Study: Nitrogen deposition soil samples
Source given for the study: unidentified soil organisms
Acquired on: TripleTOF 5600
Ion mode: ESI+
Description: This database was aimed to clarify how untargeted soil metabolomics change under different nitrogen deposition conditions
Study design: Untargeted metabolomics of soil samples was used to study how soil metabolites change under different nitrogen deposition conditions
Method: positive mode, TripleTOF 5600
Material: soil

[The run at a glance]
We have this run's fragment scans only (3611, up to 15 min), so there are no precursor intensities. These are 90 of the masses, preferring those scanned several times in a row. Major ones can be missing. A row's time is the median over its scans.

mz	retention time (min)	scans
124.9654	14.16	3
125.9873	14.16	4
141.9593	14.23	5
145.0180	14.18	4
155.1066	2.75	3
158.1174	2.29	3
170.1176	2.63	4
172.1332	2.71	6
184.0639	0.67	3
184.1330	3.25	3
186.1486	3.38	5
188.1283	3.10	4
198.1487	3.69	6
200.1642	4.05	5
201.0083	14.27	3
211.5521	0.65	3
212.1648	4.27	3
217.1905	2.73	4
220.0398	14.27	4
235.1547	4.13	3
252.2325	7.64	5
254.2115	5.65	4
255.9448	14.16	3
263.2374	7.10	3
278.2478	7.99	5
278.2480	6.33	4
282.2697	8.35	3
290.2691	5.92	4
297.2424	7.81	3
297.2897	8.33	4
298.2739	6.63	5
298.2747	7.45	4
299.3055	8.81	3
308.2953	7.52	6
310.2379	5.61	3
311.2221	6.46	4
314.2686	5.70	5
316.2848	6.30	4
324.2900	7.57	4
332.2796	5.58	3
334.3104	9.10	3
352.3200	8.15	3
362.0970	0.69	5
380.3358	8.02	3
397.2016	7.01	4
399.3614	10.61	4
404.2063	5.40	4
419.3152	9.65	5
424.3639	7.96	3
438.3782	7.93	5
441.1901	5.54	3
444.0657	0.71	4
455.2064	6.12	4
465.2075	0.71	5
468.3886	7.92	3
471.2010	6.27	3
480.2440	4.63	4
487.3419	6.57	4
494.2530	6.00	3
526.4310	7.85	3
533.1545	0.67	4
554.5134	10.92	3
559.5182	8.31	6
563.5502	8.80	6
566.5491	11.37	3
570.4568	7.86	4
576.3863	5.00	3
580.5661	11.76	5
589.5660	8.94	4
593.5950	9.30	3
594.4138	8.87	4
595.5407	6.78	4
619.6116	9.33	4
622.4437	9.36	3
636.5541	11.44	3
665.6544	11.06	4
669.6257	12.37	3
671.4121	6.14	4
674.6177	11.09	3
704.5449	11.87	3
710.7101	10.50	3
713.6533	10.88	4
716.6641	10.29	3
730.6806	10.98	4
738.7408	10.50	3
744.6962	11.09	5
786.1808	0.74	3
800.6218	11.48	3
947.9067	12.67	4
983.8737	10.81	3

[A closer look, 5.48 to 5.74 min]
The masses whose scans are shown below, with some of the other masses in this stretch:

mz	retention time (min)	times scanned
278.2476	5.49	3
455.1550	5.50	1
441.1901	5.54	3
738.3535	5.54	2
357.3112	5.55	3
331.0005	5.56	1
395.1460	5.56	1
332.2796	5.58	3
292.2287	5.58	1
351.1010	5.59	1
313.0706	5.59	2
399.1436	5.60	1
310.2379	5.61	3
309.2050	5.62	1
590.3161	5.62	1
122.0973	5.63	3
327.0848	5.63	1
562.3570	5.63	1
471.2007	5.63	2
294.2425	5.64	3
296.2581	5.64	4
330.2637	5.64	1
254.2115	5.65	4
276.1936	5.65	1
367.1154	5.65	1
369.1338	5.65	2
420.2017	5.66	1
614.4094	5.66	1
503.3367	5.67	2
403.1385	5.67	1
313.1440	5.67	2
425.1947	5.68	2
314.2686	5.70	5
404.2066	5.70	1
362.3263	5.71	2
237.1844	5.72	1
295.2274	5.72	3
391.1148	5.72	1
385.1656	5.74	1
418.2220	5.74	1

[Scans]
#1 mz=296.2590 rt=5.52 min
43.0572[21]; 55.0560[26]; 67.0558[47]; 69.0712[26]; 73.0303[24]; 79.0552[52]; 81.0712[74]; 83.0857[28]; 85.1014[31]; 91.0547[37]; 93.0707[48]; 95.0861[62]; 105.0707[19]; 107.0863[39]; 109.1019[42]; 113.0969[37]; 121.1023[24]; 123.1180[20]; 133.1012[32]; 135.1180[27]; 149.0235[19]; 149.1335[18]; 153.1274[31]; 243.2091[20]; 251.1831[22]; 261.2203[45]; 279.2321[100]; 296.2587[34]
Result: Assigned ions: 279.2321 C18H31O2+, 81.0712 C6H9+. Composition C18H34NO2+; not identified further. Confidence 0.98.

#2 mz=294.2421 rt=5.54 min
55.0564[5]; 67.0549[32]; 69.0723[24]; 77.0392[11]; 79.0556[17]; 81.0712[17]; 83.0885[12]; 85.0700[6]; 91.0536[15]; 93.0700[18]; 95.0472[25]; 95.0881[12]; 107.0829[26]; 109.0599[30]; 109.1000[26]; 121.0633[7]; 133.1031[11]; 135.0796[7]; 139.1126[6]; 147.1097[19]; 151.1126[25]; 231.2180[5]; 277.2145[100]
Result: Fragments: 277.2145 C18H29O2+, 109.1000 C8H13+, 67.0549 C5H7+. Composition C18H32NO2+; not identified further. Confidence 0.94.

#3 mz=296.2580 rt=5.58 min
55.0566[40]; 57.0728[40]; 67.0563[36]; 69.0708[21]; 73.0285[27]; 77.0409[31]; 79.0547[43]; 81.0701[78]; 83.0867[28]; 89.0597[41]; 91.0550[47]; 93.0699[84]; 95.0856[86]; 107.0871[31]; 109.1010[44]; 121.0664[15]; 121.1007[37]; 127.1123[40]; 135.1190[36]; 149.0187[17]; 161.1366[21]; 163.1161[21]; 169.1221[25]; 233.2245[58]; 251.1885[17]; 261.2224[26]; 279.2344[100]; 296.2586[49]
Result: Fragment formulas: 279.2344 C18H31O2+, 95.0856 C7H11+, 93.0699 C7H9+, 81.0701 C6H9+. Composition C18H34NO2+; not identified further. Confidence 0.90.

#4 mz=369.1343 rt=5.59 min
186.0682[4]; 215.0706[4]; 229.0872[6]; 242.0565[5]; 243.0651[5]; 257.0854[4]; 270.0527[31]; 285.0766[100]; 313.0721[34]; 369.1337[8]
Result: Fragment formulas: 313.0721 C17H13O6+, 285.0766 C16H13O5+. C21H21O6+; most likely C21H20O6 as [M+H]+. No structure assigned. Confidence 0.95.
Chance of each structure for C21H20O6 [M+H]+: 0.29 Glycycoumarin, COc1c(CC=C(C)C)c(O)cc2oc(=O)c(-c3ccc(O)cc3O)cc12 | 0.08 Ebenfuran III, COc1cc2oc(-c3ccc(O)cc3O)c(C=O)c2c(O)c1CC=C(C)C | 0.05 COc1cc2oc(=O)c(-c3ccc(O)cc3O)cc2c(O)c1CC=C(C)C | 0.58 none of these

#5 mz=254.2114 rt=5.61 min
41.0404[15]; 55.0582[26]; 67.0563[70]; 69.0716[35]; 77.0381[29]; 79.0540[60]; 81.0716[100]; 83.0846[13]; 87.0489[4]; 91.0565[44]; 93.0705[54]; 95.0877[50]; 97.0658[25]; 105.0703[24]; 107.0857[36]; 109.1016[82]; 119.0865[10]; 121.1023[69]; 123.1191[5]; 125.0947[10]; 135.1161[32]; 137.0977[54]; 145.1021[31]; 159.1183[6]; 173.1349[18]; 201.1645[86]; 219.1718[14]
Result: Fragment formulas: 201.1645 C15H21+, 137.0977 C9H13O+, 121.1023 C9H13+, 109.1016 C8H13+, 81.0716 C6H9+, 79.0540 C6H7+. Composition C15H28NO2+; not identified further. Confidence 0.99.

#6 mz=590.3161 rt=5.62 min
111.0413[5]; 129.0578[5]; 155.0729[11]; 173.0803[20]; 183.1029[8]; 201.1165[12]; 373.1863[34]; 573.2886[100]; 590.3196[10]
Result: Fragment formulas: 573.2886 C28H45O12+, 373.1863 C18H29O8+, 183.1029 C10H15O3+, 173.0803 C8H13O4+. C28H48NO12+; most likely C28H44O12 as [M+NH4]+. No structure assigned. Confidence 0.94.
Chance of each structure for C28H44O12 [M+NH4]+: 0.11 O=C1CCCCC(=O)OCCCCOC(=O)CCC(=O)OCCCCOC(=O)CCCCC(=O)OCCCCO1 (in silico) | 0.89 none of these

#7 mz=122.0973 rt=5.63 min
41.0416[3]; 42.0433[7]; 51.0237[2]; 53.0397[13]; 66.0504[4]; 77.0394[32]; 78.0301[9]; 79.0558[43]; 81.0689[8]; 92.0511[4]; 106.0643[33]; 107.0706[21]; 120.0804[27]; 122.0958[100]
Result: Assigned product ions: 106.0643 C7H8N+, 79.0558 C6H7+, 77.0394 C6H5+, 53.0397 C4H5+. C8H12N+; most likely C8H11N as [M+H]+. No structure assigned. Confidence 0.98. Likely class: Pyridines and derivatives.
Chance of each structure for C8H11N [M+H]+: 0.28 2,4,6-Trimethylpyridine, Cc1cc(C)nc(C)c1 | 0.06 2,3,6-trimethylpyridine, Cc1ccc(C)c(C)n1 | 0.04 2,3,5-Trimethylpyridine, Cc1cnc(C)c(C)c1 | 0.62 none of these

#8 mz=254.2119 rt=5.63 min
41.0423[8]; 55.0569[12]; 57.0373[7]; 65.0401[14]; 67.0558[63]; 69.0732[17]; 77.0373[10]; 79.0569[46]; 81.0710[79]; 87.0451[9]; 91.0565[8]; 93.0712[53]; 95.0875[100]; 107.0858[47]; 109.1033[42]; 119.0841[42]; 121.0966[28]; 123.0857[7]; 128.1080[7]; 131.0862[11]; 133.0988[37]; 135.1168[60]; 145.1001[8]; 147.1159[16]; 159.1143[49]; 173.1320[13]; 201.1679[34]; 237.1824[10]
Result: Composition C15H28NO2+; not identified further. This scan alone may not settle the call.

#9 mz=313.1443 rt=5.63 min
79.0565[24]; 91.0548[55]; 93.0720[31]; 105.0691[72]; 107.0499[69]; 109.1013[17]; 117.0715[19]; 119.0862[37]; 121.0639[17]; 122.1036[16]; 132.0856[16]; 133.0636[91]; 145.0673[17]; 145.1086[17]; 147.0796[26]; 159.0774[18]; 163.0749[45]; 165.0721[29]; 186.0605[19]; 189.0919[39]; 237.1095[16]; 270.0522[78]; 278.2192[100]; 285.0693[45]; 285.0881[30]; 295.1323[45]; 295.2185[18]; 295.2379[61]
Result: Mass differences fit H2O to 295.1323. Assigned product ions: 133.0636 C9H9O+, 105.0691 C8H9+. C19H21O4+; most likely C19H20O4 as [M+H]+. No structure assigned. Some main peaks are unassigned, so the spectrum may be mixed.

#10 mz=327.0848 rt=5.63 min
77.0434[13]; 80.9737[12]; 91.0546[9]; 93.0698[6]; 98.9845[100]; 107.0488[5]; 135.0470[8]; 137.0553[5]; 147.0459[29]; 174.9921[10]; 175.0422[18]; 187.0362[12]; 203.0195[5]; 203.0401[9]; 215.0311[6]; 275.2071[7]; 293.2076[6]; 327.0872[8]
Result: Composition C18H15O6+; not identified further. May be an in-source fragment. Some main peaks are unassigned, so the spectrum may be mixed.

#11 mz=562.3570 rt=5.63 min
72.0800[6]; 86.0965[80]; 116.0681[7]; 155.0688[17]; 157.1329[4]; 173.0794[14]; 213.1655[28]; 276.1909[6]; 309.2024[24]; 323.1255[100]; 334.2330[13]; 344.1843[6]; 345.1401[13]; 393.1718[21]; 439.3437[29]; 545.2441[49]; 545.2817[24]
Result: By mass alone: 86.0965 C5H12N+, 72.0800 C4H10N+. Possible markers: 86.0965 (leucine or isoleucine immonium).

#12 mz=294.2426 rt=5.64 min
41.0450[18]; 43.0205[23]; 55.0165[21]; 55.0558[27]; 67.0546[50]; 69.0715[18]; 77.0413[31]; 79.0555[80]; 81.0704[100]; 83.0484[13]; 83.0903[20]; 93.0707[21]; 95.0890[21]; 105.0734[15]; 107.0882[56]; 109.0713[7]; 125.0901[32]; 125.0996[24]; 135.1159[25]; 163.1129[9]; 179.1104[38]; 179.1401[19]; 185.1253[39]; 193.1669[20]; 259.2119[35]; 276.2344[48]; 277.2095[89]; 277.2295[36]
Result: Mass differences fit H2O to 276.2344. By mass alone: 81.0704 C6H9+, 79.0555 C6H7+, 67.0546 C5H7+, 55.0558 C4H7+, 55.0165 C3H3O+.

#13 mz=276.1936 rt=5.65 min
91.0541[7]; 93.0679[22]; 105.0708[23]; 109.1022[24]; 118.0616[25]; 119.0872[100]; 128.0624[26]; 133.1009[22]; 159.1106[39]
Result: By mass alone: 109.1022 C8H13+.

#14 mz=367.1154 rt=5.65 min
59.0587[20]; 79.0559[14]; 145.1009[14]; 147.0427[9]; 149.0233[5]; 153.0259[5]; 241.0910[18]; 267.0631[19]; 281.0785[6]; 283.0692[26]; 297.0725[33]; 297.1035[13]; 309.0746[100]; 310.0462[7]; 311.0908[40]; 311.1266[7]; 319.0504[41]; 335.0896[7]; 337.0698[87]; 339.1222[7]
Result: Best ion formula, uncertain: C21H19O6+. May be an in-source fragment. Confidence 0.87.

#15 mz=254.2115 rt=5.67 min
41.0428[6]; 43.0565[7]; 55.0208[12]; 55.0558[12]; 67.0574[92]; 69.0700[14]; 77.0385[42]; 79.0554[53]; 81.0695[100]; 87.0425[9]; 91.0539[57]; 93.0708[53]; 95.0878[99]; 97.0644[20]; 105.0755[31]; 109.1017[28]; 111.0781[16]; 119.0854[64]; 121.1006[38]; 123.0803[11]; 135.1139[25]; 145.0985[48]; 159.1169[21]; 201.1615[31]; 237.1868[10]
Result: Fragments: 119.0854 C9H11+, 81.0695 C6H9+. Composition C15H28NO2+; not identified further. Confidence 0.99.

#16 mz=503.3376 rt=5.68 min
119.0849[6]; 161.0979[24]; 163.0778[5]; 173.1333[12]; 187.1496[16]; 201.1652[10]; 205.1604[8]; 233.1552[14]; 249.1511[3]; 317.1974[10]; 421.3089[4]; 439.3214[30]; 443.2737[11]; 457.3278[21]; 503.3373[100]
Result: Mass differences fit CH2O2 + H2O to 439.3214. Fragments: 439.3214 C29H43O3+, 161.0979 C11H13O+. C30H47O6+; most likely C30H46O6 as [M+H]+. No structure assigned. Confidence 0.71.
Chance of each structure for C30H46O6 [M+H]+: 0.17 CC1CCC2(C(=O)O)CCC3(C(=O)O)C(=CCC4C5(C)CC(O)C(O)C(C)(C)C5CCC43C)C2C1C | 0.06 CC1CCC2(C(=O)O)CCC3(C)C(=CCC4C5(C)C(=O)C(O)C(O)C(C)(C)C5CCC43C)C2C1(C)O | 0.77 none of these

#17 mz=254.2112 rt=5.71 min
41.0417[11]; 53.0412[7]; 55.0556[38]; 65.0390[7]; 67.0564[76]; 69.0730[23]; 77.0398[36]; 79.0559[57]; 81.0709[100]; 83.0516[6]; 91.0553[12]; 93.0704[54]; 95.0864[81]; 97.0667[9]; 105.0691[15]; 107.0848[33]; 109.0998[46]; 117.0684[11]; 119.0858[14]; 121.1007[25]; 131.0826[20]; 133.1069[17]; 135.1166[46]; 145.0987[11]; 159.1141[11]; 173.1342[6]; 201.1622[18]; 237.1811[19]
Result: Fragments: 95.0864 C7H11+, 93.0704 C7H9+, 81.0709 C6H9+, 79.0559 C6H7+. Composition C15H28NO2+; not identified further. Confidence 0.99.

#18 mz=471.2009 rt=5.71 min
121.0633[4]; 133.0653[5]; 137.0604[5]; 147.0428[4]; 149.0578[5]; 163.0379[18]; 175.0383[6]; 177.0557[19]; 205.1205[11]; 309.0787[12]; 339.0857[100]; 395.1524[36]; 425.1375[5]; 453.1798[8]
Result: Assigned product ions: 395.1524 C23H23O6+, 339.0857 C19H15O6+, 177.0557 C10H9O3+, 163.0379 C9H7O3+. Best ion formula, uncertain: C26H31O8+. Confidence 0.51.

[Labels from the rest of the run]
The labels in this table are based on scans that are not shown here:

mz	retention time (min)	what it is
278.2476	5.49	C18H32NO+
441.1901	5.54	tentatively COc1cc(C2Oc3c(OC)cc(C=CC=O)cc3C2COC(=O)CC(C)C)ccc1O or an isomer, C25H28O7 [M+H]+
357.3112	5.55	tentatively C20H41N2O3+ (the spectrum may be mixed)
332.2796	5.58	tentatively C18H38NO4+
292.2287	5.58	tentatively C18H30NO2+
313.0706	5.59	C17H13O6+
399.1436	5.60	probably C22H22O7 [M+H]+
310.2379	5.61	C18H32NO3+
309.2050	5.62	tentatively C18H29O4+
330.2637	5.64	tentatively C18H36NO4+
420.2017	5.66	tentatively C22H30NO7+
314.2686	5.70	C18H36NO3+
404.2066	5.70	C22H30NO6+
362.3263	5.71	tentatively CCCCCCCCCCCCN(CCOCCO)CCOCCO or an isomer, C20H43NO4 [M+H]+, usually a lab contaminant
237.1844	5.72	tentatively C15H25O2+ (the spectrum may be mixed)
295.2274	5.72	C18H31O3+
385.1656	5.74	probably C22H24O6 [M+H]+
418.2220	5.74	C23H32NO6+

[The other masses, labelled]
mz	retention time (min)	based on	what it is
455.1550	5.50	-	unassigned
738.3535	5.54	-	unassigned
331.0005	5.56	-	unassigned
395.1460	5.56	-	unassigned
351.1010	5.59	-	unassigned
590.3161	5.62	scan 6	probably C28H44O12 [M+NH4]+
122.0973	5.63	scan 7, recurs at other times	probably C8H11N [M+H]+ (perhaps background, or a peak's tail)
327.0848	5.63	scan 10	probably C18H15O6+ (the spectrum may be mixed)
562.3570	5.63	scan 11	unassigned
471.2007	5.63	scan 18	tentatively C26H31O8+
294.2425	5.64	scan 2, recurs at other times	C18H32NO2+ (perhaps background, or a peak's tail)
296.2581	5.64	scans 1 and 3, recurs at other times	C18H34NO2+ (perhaps background, or a peak's tail)
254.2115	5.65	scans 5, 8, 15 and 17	C15H28NO2+
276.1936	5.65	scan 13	unassigned
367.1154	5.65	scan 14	tentatively C21H19O6+
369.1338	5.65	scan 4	probably C21H20O6 [M+H]+
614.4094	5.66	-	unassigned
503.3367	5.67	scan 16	probably C30H46O6 [M+H]+
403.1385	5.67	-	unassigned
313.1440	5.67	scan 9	probably C19H20O4 [M+H]+ (the spectrum may be mixed)
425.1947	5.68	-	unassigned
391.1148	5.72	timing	probably [M+Na]+ of the molecule that gives 369.1338 (C21H20O6)

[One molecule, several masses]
- At 5.65 min, 2 masses probably come from one molecule, C21H20O6: 369.1338 [M+H]+ and 391.1148 [M+Na]+.